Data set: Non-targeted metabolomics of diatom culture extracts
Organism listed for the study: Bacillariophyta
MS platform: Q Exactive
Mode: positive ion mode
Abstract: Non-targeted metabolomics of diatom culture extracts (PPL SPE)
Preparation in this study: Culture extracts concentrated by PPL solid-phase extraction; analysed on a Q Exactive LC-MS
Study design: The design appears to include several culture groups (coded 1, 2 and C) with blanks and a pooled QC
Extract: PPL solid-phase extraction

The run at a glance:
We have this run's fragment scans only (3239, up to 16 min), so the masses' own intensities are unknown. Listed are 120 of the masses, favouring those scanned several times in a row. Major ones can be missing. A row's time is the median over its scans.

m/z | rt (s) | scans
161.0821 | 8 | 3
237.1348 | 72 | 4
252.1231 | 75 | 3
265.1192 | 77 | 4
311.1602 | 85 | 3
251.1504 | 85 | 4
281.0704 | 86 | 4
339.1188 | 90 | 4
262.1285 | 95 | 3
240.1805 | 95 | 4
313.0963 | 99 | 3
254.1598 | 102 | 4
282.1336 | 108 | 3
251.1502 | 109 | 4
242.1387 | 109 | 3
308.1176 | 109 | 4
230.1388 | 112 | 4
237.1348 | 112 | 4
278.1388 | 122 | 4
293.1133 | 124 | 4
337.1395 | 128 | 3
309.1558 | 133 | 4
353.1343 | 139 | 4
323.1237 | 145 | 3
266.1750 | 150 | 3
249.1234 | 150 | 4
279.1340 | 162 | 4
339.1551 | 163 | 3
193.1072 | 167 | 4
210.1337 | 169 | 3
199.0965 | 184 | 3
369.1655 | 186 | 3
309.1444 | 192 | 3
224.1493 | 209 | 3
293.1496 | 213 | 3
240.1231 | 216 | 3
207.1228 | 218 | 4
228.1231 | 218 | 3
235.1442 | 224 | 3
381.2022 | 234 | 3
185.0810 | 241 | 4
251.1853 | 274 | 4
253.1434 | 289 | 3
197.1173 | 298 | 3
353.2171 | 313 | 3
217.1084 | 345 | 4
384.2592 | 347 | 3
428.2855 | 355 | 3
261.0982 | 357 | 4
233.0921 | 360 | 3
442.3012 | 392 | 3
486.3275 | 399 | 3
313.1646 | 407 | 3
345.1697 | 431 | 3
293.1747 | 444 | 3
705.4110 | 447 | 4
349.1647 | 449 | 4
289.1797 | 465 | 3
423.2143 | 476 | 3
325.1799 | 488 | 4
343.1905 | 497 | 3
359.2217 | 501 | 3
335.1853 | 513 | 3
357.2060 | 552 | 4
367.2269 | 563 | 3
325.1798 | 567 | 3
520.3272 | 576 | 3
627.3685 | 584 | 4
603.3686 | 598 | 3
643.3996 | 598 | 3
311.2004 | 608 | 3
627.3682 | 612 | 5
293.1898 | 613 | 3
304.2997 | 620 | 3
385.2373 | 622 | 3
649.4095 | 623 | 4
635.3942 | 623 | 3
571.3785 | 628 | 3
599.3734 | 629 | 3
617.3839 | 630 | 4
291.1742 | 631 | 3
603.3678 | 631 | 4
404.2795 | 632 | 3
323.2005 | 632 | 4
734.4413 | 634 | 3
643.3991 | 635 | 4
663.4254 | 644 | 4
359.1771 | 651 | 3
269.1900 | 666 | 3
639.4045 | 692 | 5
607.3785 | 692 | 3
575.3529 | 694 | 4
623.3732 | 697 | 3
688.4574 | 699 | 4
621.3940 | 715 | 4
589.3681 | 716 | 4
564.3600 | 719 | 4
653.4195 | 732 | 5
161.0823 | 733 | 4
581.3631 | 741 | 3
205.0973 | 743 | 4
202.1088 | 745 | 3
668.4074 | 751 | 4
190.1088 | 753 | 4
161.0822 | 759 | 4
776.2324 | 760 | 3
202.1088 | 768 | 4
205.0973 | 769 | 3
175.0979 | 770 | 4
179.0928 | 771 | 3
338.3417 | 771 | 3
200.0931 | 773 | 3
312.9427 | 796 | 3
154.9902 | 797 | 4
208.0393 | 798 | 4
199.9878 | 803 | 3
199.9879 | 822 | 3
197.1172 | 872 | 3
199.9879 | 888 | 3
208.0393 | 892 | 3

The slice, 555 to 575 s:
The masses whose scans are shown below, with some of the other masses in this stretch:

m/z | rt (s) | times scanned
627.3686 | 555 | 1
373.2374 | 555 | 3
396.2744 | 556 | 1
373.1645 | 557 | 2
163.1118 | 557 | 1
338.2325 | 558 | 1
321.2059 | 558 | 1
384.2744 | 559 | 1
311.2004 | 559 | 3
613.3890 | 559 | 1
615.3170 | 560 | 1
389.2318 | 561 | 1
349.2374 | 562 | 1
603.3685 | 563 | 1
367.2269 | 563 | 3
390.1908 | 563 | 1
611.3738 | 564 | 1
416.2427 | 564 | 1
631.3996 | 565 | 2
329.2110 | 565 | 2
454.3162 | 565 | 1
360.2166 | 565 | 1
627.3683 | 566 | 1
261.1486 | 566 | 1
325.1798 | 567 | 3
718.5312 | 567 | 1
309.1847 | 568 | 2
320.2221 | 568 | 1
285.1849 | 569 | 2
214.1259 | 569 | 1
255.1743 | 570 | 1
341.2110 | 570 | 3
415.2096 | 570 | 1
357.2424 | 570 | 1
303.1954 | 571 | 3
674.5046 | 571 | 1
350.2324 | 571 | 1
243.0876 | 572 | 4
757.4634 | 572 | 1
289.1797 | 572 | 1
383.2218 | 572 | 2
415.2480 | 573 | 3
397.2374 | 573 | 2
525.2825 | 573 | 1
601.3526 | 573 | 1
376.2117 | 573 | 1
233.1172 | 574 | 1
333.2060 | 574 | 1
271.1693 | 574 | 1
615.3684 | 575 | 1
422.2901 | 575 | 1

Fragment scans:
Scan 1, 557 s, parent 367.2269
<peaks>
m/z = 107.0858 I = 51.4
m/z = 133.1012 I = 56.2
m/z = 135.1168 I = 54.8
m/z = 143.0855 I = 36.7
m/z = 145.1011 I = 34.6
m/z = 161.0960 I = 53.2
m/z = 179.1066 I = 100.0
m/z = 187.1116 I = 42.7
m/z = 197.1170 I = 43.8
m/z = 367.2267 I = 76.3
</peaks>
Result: Ion formula C24H31O3+; adduct and structure open. Estimated probability 1.00.
Peak assignments:
  m/z 107.0858 C8H11+
  m/z 135.1168 C10H15+
  m/z 143.0855 C11H11+
  m/z 161.0960 C11H13O+
  m/z 179.1066 C11H15O2+ (C13H16O lost)
  m/z 187.1116 C13H15O+ (C11H16O2 lost)
  m/z 197.1170 C11H17O3+ (C13H14 lost)
  m/z 367.2267 C24H31O3+ precursor

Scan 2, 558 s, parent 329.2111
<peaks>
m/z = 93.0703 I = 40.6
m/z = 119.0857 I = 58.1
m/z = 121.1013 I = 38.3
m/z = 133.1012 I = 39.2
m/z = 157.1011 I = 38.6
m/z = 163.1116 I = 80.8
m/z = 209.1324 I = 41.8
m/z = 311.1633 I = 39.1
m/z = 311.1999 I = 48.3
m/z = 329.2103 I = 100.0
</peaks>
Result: Ion formula C21H29O3+; adduct and structure open. Estimated probability 1.00.
Peak assignments:
  m/z 93.0703 C7H9+
  m/z 119.0857 C9H11+
  m/z 157.1011 C12H13+ (C9H16O3 lost)
  m/z 163.1116 C11H15O+ (C10H14O2 lost)
  m/z 209.1324 C16H17+ (C5H12O3 lost)
  m/z 311.1999 C21H27O2+ (H2O lost)
  m/z 329.2103 C21H29O3+ precursor

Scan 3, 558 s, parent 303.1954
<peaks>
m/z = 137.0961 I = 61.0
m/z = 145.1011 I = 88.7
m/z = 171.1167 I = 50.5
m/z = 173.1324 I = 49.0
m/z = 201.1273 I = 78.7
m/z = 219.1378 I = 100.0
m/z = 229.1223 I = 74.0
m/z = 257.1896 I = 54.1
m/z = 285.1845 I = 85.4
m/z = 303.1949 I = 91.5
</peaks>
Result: Ion formula C19H27O3+; adduct and structure open. Estimated probability 1.00.
Peak assignments:
  m/z 137.0961 C9H13O+ (C10H14O2 lost)
  m/z 171.1167 C13H15+ (C6H12O3 lost)
  m/z 173.1324 C13H17+ (C6H10O3 lost)
  m/z 201.1273 C14H17O+ (C5H10O2 lost)
  m/z 219.1378 C14H19O2+ (C5H8O lost)
  m/z 229.1223 C15H17O2+ (C4H10O lost)
  m/z 257.1896 C18H25O+ (CH2O2 lost)
  m/z 285.1845 C19H25O2+ (H2O lost)
  m/z 303.1949 C19H27O3+ precursor

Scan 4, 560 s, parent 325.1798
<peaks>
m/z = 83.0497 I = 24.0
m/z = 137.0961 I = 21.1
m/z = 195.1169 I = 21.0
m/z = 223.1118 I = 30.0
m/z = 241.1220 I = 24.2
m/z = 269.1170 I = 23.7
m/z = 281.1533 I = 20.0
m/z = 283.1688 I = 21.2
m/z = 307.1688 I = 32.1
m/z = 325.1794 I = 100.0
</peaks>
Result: Ion formula C21H25O3+; adduct and structure open. Estimated probability 1.00.
Peak assignments:
  m/z 83.0497 C5H7O+
  m/z 137.0961 C9H13O+ (C12H12O2 lost)
  m/z 195.1169 C15H15+ (C6H10O3 lost)
  m/z 223.1118 C16H15O+ (C5H10O2 lost)
  m/z 241.1220 C16H17O2+ (C5H8O lost)
  m/z 269.1170 C17H17O3+ (C4H8 lost)
  m/z 281.1533 C19H21O2+ (C2H4O lost)
  m/z 283.1688 C19H23O2+ (C2H2O lost)
  m/z 307.1688 C21H23O2+ (H2O lost)
  m/z 325.1794 C21H25O3+ precursor

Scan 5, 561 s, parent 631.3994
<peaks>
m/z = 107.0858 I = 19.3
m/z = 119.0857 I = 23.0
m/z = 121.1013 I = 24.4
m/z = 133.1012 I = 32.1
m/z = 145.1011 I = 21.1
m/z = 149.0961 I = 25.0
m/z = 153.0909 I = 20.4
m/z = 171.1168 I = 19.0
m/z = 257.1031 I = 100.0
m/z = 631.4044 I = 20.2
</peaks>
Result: Likely formula C40H54O6 ([M+H]+, ion C40H55O6+). Estimated probability 0.77. Likely class: Prenol lipids.
Peak assignments:
  m/z 107.0858 C8H11+
  m/z 119.0857 C9H11+
  m/z 153.0909 C9H13O2+
  m/z 171.1168 C13H15+
  m/z 631.4044 C40H55O6+ precursor

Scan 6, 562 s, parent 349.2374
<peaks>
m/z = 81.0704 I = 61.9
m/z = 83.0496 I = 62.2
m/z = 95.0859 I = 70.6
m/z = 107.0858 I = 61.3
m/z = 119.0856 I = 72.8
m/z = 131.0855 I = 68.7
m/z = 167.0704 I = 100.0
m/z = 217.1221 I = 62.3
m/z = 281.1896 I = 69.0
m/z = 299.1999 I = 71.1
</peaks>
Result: Likely formula C21H32O4 ([M+H]+, ion C21H33O4+). Estimated probability 0.71.
Peak assignments:
  m/z 81.0704 C6H9+
  m/z 83.0496 C5H7O+
  m/z 95.0859 C7H11+
  m/z 107.0858 C8H11+
  m/z 119.0856 C9H11+
  m/z 131.0855 C10H11+
  m/z 167.0704 C9H11O3+ (C12H22O lost)
  m/z 217.1221 C14H17O2+ (C7H16O2 lost)
  m/z 281.1896 C20H25O+
  m/z 299.1999 C20H27O2+

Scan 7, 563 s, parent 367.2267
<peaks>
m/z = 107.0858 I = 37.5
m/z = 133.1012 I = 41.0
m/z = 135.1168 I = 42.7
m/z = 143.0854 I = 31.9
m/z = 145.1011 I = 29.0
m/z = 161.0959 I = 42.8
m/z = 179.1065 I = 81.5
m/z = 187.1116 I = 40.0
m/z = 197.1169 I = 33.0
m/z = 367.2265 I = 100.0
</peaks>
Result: Ion formula C24H31O3+; adduct and structure open. Estimated probability 1.00.
Peak assignments:
  m/z 107.0858 C8H11+
  m/z 135.1168 C10H15+
  m/z 143.0854 C11H11+
  m/z 161.0959 C11H13O+
  m/z 179.1065 C11H15O2+ (C13H16O lost)
  m/z 187.1116 C13H15O+ (C11H16O2 lost)
  m/z 197.1169 C11H17O3+ (C13H14 lost)
  m/z 367.2265 C24H31O3+ precursor

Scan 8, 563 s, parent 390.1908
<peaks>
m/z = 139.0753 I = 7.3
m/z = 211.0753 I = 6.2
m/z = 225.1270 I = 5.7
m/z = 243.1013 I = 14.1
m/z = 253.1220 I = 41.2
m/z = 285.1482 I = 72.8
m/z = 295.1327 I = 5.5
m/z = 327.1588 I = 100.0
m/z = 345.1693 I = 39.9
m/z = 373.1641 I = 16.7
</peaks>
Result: Likely formula C21H24O6 ([M+NH4]+, ion C21H28NO6+). Estimated probability 0.97.
Peak assignments:
  m/z 139.0753 C8H11O2+
  m/z 211.0753 C14H11O2+ (C7H17NO4 lost)
  m/z 225.1270 C16H17O+ (C5H11NO5 lost)
  m/z 243.1013 C15H15O3+ (C6H13NO3 lost)
  m/z 253.1220 C17H17O2+ (C4H11NO4 lost)
  m/z 285.1482 C18H21O3+ (C3H7NO3 lost)
  m/z 295.1327 C19H19O3+
  m/z 327.1588 C20H23O4+ (CH5NO2 lost)
  m/z 345.1693 C20H25O5+ (CH3NO lost)
  m/z 373.1641 C21H25O6+ (NH3 lost)

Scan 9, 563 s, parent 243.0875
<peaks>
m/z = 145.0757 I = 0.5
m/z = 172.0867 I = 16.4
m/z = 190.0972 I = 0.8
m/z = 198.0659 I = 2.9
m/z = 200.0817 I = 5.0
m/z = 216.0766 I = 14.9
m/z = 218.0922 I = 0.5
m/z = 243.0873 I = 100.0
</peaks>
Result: lumichrome, C12H10N4O2, [M+H]+, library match (level 2). SMILES Cc1cc2nc3nc(O)nc(O)c3nc2cc1C. Compound class: Organoheterocyclic compounds / Pteridines and derivatives.
Peak assignments:
  m/z 172.0867 C10H10N3+ (C2HNO2 lost)
  m/z 198.0659 C11H8N3O+ (CH3NO lost)
  m/z 200.0817 C11H10N3O+ (HNCO lost)
  m/z 216.0766 C11H10N3O2+ (HCN lost)
  m/z 243.0873 C12H11N4O2+ precursor

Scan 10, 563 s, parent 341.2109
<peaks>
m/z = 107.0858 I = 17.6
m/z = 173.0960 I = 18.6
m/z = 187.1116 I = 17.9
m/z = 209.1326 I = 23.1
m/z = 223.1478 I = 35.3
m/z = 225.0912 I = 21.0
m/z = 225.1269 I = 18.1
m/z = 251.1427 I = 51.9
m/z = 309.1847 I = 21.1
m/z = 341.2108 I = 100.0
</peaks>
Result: Ion formula C22H29O3+; adduct and structure open. Estimated probability 1.00.
Peak assignments:
  m/z 107.0858 C8H11+
  m/z 173.0960 C12H13O+ (C10H16O2 lost)
  m/z 187.1116 C13H15O+ (C9H14O2 lost)
  m/z 209.1326 C16H17+ (C6H12O3 lost)
  m/z 223.1478 C17H19+ (C5H10O3 lost)
  m/z 225.0912 C15H13O2+ (C7H16O lost)
  m/z 225.1269 C16H17O+ (C6H12O2 lost)
  m/z 251.1427 C18H19O+ (C4H10O2 lost)
  m/z 309.1847 C21H25O2+ (CH4O lost)
  m/z 341.2108 C22H29O3+ precursor

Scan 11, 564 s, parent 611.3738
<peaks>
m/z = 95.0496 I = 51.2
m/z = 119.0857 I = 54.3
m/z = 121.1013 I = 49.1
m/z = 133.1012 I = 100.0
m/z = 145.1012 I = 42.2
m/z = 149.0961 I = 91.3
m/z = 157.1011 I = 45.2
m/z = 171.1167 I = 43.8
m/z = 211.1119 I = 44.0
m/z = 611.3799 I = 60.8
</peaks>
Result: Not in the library, but it fragments like Astaxanthin (CC(C=CC=C(C)C=CC1C(C)C(=O)C(=O)CC1(C)C)=CC=CC=C(C)C=CC=C(C)C=CC1C(C)C(=O)C(=O)CC1(C)C) offset by +13.9793 = +O -H2. That gives C40H50O5 ([M+H]+). The link is tentative.
Peak assignments:
  m/z 95.0496 C6H7O+
  m/z 119.0857 C9H11+
  m/z 157.1011 C12H13+
  m/z 171.1167 C13H15+
  m/z 211.1119 C15H15O+
  m/z 611.3799 C40H51O5+ precursor

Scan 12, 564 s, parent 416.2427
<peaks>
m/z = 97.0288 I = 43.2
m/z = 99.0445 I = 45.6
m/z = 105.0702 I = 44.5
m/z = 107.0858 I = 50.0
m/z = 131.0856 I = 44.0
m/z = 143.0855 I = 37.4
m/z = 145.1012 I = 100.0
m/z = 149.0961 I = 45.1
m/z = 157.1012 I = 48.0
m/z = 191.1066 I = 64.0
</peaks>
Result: Candidate ion formulas, none certain: C24H34NO5+, score 0.77. Under C24H34NO5+: peaks explained: 191.1066 C12H15O2+, 157.1012 C12H13+, 143.0855 C11H11+, 131.0856 C10H11+, 107.0858 C8H11+, 105.0702 C8H9+, 99.0445 C5H7O2+, 97.0288 C5H5O2+.

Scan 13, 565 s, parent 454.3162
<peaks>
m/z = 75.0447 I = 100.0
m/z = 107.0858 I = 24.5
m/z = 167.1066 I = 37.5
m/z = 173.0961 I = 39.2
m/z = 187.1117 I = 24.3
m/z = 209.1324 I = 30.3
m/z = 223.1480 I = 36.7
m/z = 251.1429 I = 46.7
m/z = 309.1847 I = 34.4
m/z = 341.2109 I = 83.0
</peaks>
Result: Likely formula C25H40O6 ([M+NH4]+, ion C25H44NO6+). Estimated probability 0.95.
Peak assignments:
  m/z 75.0447 C3H7O2+
  m/z 107.0858 C8H11+
  m/z 167.1066 C10H15O2+
  m/z 173.0961 C12H13O+
  m/z 187.1117 C13H15O+
  m/z 209.1324 C16H17+
  m/z 223.1480 C17H19+
  m/z 341.2109 C22H29O3+

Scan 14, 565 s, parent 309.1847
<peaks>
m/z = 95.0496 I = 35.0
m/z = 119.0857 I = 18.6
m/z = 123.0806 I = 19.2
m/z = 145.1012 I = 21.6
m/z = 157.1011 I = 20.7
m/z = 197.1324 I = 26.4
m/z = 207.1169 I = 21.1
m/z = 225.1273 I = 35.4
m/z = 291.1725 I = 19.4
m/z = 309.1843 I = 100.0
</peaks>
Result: Ion formula C21H25O2+; adduct and structure open. Estimated probability 1.00.
Peak assignments:
  m/z 95.0496 C6H7O+
  m/z 119.0857 C9H11+ (C12H14O2 lost)
  m/z 157.1011 C12H13+ (C9H12O2 lost)
  m/z 197.1324 C15H17+ (C6H8O2 lost)
  m/z 207.1169 C16H15+ (C5H10O2 lost)
  m/z 225.1273 C16H17O+ (C5H8O lost)
  m/z 309.1843 C21H25O2+ precursor

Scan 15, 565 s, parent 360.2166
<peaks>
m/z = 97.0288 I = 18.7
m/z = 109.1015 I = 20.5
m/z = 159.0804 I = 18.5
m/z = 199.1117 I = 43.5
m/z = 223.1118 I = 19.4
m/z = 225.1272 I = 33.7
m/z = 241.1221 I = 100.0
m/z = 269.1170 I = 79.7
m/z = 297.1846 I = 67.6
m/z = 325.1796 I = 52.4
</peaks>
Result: Likely formula C21H26O4 ([M+NH4]+, ion C21H30NO4+). Estimated probability 0.95.
Peak assignments:
  m/z 97.0288 C5H5O2+
  m/z 109.1015 C8H13+
  m/z 159.0804 C11H11O+
  m/z 199.1117 C14H15O+ (C7H15NO3 lost)
  m/z 225.1272 C16H17O+ (C5H13NO3 lost)
  m/z 241.1221 C16H17O2+ (C5H13NO2 lost)
  m/z 297.1846 C20H25O2+ (CH5NO2 lost)
  m/z 325.1796 C21H25O3+ (H2O + NH3 lost)

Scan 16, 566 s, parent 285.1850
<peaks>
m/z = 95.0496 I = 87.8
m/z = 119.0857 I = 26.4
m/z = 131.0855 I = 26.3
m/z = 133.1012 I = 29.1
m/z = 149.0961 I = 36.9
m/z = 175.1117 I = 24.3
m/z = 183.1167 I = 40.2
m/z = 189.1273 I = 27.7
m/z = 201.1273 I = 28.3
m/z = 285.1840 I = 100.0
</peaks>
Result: Ion formula C19H25O2+; adduct and structure open. Estimated probability 1.00.
Peak assignments:
  m/z 95.0496 C6H7O+ (C13H18O lost)
  m/z 119.0857 C9H11+ (C10H14O2 lost)
  m/z 131.0855 C10H11+ (C9H14O2 lost)
  m/z 175.1117 C12H15O+ (C7H10O lost)
  m/z 183.1167 C14H15+ (C5H10O2 lost)
  m/z 189.1273 C13H17O+ (C6H8O lost)
  m/z 201.1273 C14H17O+ (C5H8O lost)
  m/z 285.1840 C19H25O2+ precursor

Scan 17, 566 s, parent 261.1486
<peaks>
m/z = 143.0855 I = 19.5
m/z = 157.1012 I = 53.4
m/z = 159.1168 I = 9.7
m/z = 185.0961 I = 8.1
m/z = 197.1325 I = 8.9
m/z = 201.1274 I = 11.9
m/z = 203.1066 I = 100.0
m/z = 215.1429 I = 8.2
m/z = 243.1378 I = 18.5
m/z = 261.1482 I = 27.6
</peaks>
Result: Ion formula C16H21O3+; adduct and structure open. Estimated probability 1.00.
Peak assignments:
  m/z 143.0855 C11H11+ (C5H10O3 lost)
  m/z 157.1012 C12H13+ (C4H8O3 lost)
  m/z 159.1168 C12H15+ (C4H6O3 lost)
  m/z 185.0961 C13H13O+ (C3H8O2 lost)
  m/z 197.1325 C15H17+ (CH2O2 + H2O lost)
  m/z 201.1274 C14H17O+ (C2H4O2 lost)
  m/z 203.1066 C13H15O2+ (C3H6O lost)
  m/z 215.1429 C15H19O+ (CH2O2 lost)
  m/z 243.1378 C16H19O2+ (H2O lost)
  m/z 261.1482 C16H21O3+ precursor

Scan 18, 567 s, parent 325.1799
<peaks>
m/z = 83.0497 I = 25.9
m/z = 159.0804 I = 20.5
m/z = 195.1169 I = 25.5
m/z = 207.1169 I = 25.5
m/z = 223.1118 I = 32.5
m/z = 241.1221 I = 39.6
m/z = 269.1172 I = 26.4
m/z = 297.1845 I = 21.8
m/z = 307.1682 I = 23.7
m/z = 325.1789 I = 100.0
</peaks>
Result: Appears at about the same time as scan 15, and together they fit one molecule, C21H26O4, as [M+NH4]+ there and [M+H-H2O]+ here. So this ion is probably C21H25O3+.
Peak assignments:
  m/z 83.0497 C5H7O+
  m/z 159.0804 C11H11O+ (C10H14O2 lost)
  m/z 195.1169 C15H15+ (C6H10O3 lost)
  m/z 207.1169 C16H15+ (C5H10O3 lost)
  m/z 223.1118 C16H15O+ (C5H10O2 lost)
  m/z 241.1221 C16H17O2+ (C5H8O lost)
  m/z 269.1172 C17H17O3+ (C4H8 lost)
  m/z 297.1845 C20H25O2+ (CO lost)
  m/z 325.1789 C21H25O3+ precursor

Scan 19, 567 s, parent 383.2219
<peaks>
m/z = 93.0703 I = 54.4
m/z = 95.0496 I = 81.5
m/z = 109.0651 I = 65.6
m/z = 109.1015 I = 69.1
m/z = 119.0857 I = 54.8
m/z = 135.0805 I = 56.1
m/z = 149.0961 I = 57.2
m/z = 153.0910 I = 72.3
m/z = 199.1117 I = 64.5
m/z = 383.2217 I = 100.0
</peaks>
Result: Ion formula C24H31O4+; adduct and structure open. Estimated probability 1.00.
Peak assignments:
  m/z 93.0703 C7H9+
  m/z 95.0496 C6H7O+
  m/z 109.0651 C7H9O+
  m/z 109.1015 C8H13+
  m/z 119.0857 C9H11+
  m/z 153.0910 C9H13O2+
  m/z 199.1117 C14H15O+ (C10H16O3 lost)
  m/z 383.2217 C24H31O4+ precursor

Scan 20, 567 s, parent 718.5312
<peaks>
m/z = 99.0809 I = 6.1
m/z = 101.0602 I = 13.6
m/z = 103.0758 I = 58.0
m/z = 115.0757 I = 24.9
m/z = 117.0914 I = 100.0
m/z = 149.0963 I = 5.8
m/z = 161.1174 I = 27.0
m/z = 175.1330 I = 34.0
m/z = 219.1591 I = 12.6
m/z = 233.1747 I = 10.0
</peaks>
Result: Likely formula C35H72O13 ([M+NH4]+, ion C35H76NO13+). Estimated probability 0.89.
Possible structures for C35H72O13 [M+NH4]+ (probability):
  CC(O)COC(C)COC(C)COC(C)COC(C)COC(C)COC(C)COC(C)COC(C)COC(C)COC(C)COCCO (in silico), p=13%
  CC(CO)OCC(C)OCC(C)OCC(C)OCC(C)OCC(C)OCC(C)OCC(C)OCC(C)OCC(C)OCC(C)OCCO (in silico), p=5%
  other, p=82%
Peak assignments:
  m/z 99.0809 C6H11O+
  m/z 101.0602 C5H9O2+
  m/z 103.0758 C5H11O2+
  m/z 115.0757 C6H11O2+
  m/z 117.0914 C6H13O2+
  m/z 161.1174 C8H17O3+
  m/z 175.1330 C9H19O3+
  m/z 219.1591 C11H23O4+
  m/z 233.1747 C12H25O4+

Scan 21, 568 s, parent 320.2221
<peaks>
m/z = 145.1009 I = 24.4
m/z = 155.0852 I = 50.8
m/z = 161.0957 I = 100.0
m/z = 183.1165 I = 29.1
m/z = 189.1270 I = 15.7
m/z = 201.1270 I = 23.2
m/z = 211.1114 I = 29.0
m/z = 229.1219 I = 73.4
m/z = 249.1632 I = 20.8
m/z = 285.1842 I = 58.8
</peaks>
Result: Likely formula C19H26O3 ([M+NH4]+, ion C19H30NO3+). Estimated probability 0.99.
Peak assignments:
  m/z 155.0852 C12H11+
  m/z 161.0957 C11H13O+ (C8H17NO2 lost)
  m/z 189.1270 C13H17O+ (C6H13NO2 lost)
  m/z 201.1270 C14H17O+ (C5H13NO2 lost)
  m/z 249.1632 C19H21+
  m/z 285.1842 C19H25O2+ (H2O + NH3 lost)

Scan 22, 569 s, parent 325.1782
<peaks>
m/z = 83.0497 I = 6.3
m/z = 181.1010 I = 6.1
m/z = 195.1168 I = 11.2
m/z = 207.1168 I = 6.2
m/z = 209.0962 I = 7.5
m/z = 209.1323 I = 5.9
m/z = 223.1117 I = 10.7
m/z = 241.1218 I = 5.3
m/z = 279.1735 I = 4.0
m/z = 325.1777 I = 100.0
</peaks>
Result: Comes out with scan 15, and together they fit one molecule, C21H26O4, as [M+NH4]+ there and [M+H-H2O]+ here. Going by this scan only: Best ion formula, uncertain: C19H26NaO3+. This ion alone may not settle the call. Estimated probability 0.90.
Peak assignments:
  m/z 83.0497 C5H7O+
  m/z 181.1010 C14H13+
  m/z 195.1168 C15H15+
  m/z 207.1168 C16H15+
  m/z 209.1323 C16H17+
  m/z 223.1117 C16H15O+
  m/z 241.1218 C16H17O2+
  m/z 325.1777 C19H26NaO3+ precursor

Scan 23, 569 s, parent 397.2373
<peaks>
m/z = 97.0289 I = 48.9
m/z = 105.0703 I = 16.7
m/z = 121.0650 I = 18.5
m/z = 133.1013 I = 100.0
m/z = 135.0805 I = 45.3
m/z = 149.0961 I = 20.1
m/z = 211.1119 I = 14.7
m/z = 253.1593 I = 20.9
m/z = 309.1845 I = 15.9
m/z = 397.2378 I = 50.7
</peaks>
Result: Ion formula C25H33O4+; adduct and structure open. Estimated probability 1.00.
Peak assignments:
  m/z 97.0289 C5H5O2+
  m/z 105.0703 C8H9+
  m/z 121.0650 C8H9O+
  m/z 211.1119 C15H15O+ (C10H18O3 lost)
  m/z 253.1593 C18H21O+ (C7H12O3 lost)
  m/z 309.1845 C21H25O2+ (C4H8O2 lost)
  m/z 397.2378 C25H33O4+ precursor

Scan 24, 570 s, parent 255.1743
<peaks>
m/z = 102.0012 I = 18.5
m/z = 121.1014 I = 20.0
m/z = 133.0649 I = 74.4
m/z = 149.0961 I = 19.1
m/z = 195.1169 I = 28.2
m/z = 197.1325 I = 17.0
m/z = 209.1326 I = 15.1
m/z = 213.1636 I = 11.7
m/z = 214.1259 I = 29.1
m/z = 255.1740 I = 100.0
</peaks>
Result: Ion formula C18H23O+; adduct and structure open. Estimated probability 0.94.
Peak assignments:
  m/z 133.0649 C9H9O+ (C9H14 lost)
  m/z 195.1169 C15H15+ (C3H8O lost)
  m/z 197.1325 C15H17+ (C3H6O lost)
  m/z 209.1326 C16H17+ (C2H6O lost)
  m/z 213.1636 C16H21+ (C2H2O lost)
  m/z 255.1740 C18H23O+ precursor

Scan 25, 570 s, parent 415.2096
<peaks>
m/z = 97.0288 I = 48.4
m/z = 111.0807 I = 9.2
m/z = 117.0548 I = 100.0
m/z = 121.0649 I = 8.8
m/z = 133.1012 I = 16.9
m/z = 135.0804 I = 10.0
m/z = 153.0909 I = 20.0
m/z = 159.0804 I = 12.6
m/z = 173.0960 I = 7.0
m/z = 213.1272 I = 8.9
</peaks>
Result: Candidate ion formulas, none certain: C22H32NaO6+, score 0.16. Fragments with one fitting formula: 153.0909 C9H13O2+, 121.0649 C8H9O+, 117.0548 C5H9O3+, 111.0807 C7H11O+, 97.0288 C5H5O2+.

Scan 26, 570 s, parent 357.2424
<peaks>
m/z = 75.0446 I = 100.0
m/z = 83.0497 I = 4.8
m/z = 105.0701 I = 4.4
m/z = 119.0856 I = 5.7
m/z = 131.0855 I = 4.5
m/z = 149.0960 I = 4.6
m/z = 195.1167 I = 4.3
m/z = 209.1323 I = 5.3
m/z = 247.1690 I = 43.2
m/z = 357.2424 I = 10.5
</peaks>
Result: Ion formula C23H33O3+; adduct and structure open. Estimated probability 0.97.
Peak assignments:
  m/z 75.0446 C3H7O2+
  m/z 83.0497 C5H7O+
  m/z 105.0701 C8H9+
  m/z 119.0856 C9H11+
  m/z 131.0855 C10H11+
  m/z 195.1167 C15H15+ (C8H18O3 lost)
  m/z 209.1323 C16H17+ (C7H16O3 lost)
  m/z 247.1690 C16H23O2+ (C7H10O lost)
  m/z 357.2424 C23H33O3+ precursor

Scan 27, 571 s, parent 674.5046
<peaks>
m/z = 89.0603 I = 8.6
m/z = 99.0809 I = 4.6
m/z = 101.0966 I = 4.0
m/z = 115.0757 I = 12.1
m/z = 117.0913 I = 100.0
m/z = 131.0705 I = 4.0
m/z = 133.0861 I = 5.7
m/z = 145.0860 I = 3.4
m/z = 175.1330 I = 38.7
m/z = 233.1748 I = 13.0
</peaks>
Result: Likely PPG (11), CC(O)COC(C)COC(C)COC(C)COC(C)COC(C)COC(C)COC(C)COC(C)COC(C)COC(C)CO (C33H68O12, [M+NH4]+). Estimated probability 0.70. Likely class: Organooxygen compounds.
Possible structures for C33H68O12 [M+NH4]+ (probability):
  PPG (11), CC(O)COC(C)COC(C)COC(C)COC(C)COC(C)COC(C)COC(C)COC(C)COC(C)COC(C)CO, p=70%
  other, p=30%
Peak assignments:
  m/z 89.0603 C4H9O2+
  m/z 99.0809 C6H11O+
  m/z 115.0757 C6H11O2+
  m/z 117.0913 C6H13O2+
  m/z 175.1330 C9H19O3+
  m/z 233.1748 C12H25O4+

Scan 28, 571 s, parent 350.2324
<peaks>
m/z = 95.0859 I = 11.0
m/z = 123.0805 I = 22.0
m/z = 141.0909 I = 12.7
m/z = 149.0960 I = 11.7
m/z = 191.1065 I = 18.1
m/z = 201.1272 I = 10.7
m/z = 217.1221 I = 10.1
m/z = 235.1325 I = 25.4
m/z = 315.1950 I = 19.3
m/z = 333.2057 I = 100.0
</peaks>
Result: Likely formula C20H28O4 ([M+NH4]+, ion C20H32NO4+). Estimated probability 0.99.
Peak assignments:
  m/z 95.0859 C7H11+
  m/z 141.0909 C8H13O2+
  m/z 191.1065 C12H15O2+ (C8H17NO2 lost)
  m/z 201.1272 C14H17O+ (C6H15NO3 lost)
  m/z 217.1221 C14H17O2+ (C6H15NO2 lost)
  m/z 235.1325 C14H19O3+ (C6H13NO lost)
  m/z 315.1950 C20H27O3+ (H2O + NH3 lost)
  m/z 333.2057 C20H29O4+ (NH3 lost)

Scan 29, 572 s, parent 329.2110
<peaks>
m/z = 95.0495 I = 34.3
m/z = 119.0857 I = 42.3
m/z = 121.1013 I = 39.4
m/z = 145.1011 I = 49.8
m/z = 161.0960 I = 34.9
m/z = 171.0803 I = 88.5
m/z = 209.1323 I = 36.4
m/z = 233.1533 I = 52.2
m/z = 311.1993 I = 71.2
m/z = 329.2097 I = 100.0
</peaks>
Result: Ion formula C21H29O3+; adduct and structure open. Estimated probability 1.00.
Peak assignments:
  m/z 95.0495 C6H7O+
  m/z 119.0857 C9H11+
  m/z 161.0960 C11H13O+ (C10H16O2 lost)
  m/z 171.0803 C12H11O+ (C9H18O2 lost)
  m/z 209.1323 C16H17+ (C5H12O3 lost)
  m/z 233.1533 C15H21O2+ (C6H8O lost)
  m/z 329.2097 C21H29O3+ precursor

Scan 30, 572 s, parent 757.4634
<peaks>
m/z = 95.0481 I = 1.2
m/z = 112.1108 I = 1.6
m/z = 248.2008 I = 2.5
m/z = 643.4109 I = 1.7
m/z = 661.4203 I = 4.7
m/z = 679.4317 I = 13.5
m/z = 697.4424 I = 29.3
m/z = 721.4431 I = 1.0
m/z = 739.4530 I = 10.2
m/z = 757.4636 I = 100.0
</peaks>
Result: Likely formula C42H64N2O10 ([M+H]+, ion C42H65N2O10+). Estimated probability 0.72.
Possible structures for C42H64N2O10 [M+H]+ (probability):
  CNCCNCC1(O)C2OC(=O)C=C2C2C(CC3(O)C2(C)CCC2C3(O)CC3CC(C(C)C4CCCC4)CCC4C(O)CCC2(C=O)C34OC(C)=O)C1O (in silico), p=5%
  CNCCNCC1(O)C2OC(=O)C=C2C2C(CC3(OC(C)=O)C2(C)CCC2C3(O)CC3CC(C(C)C4CCCC4)CCC4C(O)CCC2(C=O)C34O)C1O (in silico), p=3%
  CNCCNCC1(O)C2OC(=O)C=C2C2C(CC3(O)C2(C)CCC2C3(O)CC3CC(C(C)C4CCCC4)CCC4C(OC(C)=O)CCC2(C=O)C34O)C1O (in silico), p=3%
  other, p=89%
Peak assignments:
  m/z 248.2008 C16H26NO+
  m/z 643.4109 C40H55N2O5+
  m/z 661.4203 C40H57N2O6+
  m/z 679.4317 C40H59N2O7+ (C2H6O3 lost)
  m/z 697.4424 C40H61N2O8+ (C2H4O2 lost)
  m/z 739.4530 C42H63N2O9+ (H2O lost)
  m/z 757.4636 C42H65N2O10+ precursor

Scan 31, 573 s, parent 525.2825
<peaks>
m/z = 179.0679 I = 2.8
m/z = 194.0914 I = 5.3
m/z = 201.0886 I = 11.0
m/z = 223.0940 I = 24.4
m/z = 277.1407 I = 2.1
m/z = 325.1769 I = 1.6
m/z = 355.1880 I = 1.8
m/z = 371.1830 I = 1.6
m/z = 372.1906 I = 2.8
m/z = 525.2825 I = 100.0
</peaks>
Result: Likely formula C29H42O7 ([M+Na]+, ion C29H42NaO7+). Estimated probability 0.99.
Peak assignments:
  m/z 179.0679 C8H12NaO3+
  m/z 201.0886 C11H14NaO2+
  m/z 223.0940 C10H16NaO4+
  m/z 277.1407 C14H22NaO4+
  m/z 325.1769 C19H26NaO3+
  m/z 355.1880 C20H28NaO4+ (C9H14O3 lost)
  m/z 371.1830 C20H28NaO5+ (C9H14O2 lost)
  m/z 372.1906 C20H29NaO5+•
  m/z 525.2825 C29H42NaO7+ precursor

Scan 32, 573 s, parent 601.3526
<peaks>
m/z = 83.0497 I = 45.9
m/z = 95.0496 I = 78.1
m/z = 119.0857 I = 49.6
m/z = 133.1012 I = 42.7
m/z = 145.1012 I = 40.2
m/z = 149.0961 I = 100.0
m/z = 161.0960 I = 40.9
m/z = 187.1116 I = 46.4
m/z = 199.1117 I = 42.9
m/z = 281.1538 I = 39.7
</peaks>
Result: Candidate ion formulas, none certain: C38H49O6+, score 0.66. If right, neutral C38H48O6, [M+H]+. Under C38H49O6+: fragments: 281.1538 C19H21O2+, 199.1117 C14H15O+, 187.1116 C13H15O+, 161.0960 C11H13O+, 119.0857 C9H11+, 95.0496 C6H7O+, 83.0497 C5H7O+.

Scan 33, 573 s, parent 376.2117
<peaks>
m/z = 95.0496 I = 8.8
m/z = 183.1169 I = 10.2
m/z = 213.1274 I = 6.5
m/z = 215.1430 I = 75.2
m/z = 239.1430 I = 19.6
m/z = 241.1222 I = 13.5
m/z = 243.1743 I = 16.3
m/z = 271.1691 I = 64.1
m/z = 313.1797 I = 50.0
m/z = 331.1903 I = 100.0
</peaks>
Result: Ion formula C21H30NO5+; adduct and structure open. Estimated probability 0.97.
Peak assignments:
  m/z 95.0496 C6H7O+
  m/z 183.1169 C14H15+ (C7H15NO5 lost)
  m/z 213.1274 C15H17O+ (C6H13NO4 lost)
  m/z 215.1430 C15H19O+ (C6H11NO4 lost)
  m/z 239.1430 C17H19O+ (C4H11NO4 lost)
  m/z 241.1222 C16H17O2+ (C5H13NO3 lost)
  m/z 243.1743 C17H23O+ (C4H7NO4 lost)
  m/z 271.1691 C18H23O2+ (C3H7NO3 lost)
  m/z 313.1797 C20H25O3+ (CH5NO2 lost)
  m/z 331.1903 C20H27O4+ (CH3NO lost)

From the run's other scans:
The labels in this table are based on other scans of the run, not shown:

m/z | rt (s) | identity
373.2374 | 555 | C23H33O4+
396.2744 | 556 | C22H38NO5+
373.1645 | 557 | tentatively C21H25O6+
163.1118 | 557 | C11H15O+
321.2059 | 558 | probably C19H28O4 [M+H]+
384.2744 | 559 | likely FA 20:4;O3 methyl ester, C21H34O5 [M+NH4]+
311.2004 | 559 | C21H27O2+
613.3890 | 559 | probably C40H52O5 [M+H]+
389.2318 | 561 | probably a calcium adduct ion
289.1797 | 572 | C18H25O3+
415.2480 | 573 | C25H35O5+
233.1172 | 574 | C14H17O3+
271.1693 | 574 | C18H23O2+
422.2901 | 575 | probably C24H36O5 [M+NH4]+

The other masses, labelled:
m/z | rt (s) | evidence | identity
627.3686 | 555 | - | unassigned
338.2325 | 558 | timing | probably [M+NH4]+ of the molecule that gives 321.2059 (C19H28O4)
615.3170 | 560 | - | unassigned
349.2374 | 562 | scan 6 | probably C21H32O4 [M+H]+
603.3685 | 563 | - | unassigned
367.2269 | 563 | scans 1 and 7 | C24H31O3+
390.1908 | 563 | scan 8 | probably C21H24O6 [M+NH4]+
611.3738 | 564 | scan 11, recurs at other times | probably C40H50O5 [M+H]+ (perhaps background, or a peak's tail)
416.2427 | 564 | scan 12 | unassigned
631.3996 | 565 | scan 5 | probably C40H54O6 [M+H]+
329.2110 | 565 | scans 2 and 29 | C21H29O3+
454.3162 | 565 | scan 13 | probably C25H40O6 [M+NH4]+
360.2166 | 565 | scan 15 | probably C21H26O4 [M+NH4]+
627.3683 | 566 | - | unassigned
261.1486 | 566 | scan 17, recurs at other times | C16H21O3+ (perhaps background, or a peak's tail)
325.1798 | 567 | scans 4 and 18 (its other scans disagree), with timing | probably [M+H-H2O]+ of the molecule that gives 360.2166 (C21H26O4)
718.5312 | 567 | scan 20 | probably C35H72O13 [M+NH4]+
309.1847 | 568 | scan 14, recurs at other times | C21H25O2+ (perhaps background, or a peak's tail)
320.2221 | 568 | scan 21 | probably C19H26O3 [M+NH4]+
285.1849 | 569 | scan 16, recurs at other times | C19H25O2+ (perhaps background, or a peak's tail)
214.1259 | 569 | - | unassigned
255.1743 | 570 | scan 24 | C18H23O+
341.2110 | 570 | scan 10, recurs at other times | C22H29O3+ (perhaps background, or a peak's tail)
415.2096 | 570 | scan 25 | unassigned
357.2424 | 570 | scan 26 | C23H33O3+
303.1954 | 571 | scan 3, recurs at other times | C19H27O3+ (perhaps background, or a peak's tail)
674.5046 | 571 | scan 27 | likely PPG (11), C33H68O12 [M+NH4]+, usually a lab contaminant
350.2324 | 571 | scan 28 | probably C20H28O4 [M+NH4]+
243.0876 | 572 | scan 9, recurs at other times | putatively lumichrome, C12H10N4O2 [M+H]+ (perhaps background, or a peak's tail)
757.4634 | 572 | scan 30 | probably C42H64N2O10 [M+H]+
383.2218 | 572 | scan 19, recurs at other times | C24H31O4+ (perhaps background, or a peak's tail)
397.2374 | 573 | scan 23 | C25H33O4+
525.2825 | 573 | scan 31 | probably C29H42O7 [M+Na]+
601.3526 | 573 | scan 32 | unassigned
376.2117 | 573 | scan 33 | C21H30NO5+
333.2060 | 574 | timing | probably [M+H]+ of the molecule that gives 350.2324 (C20H28O4)
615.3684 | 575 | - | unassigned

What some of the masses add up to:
- At 558 s, 2 masses probably come from one molecule, C19H28O4: 321.2059 [M+H]+ and 338.2325 [M+NH4]+.
- At 565 s, 2 masses probably come from one molecule, C21H26O4: 360.2166 [M+NH4]+ and 325.1798 [M+H-H2O]+.
- At 571 s, 2 masses probably come from one molecule, C20H28O4: 350.2324 [M+NH4]+ and 333.2060 [M+H]+.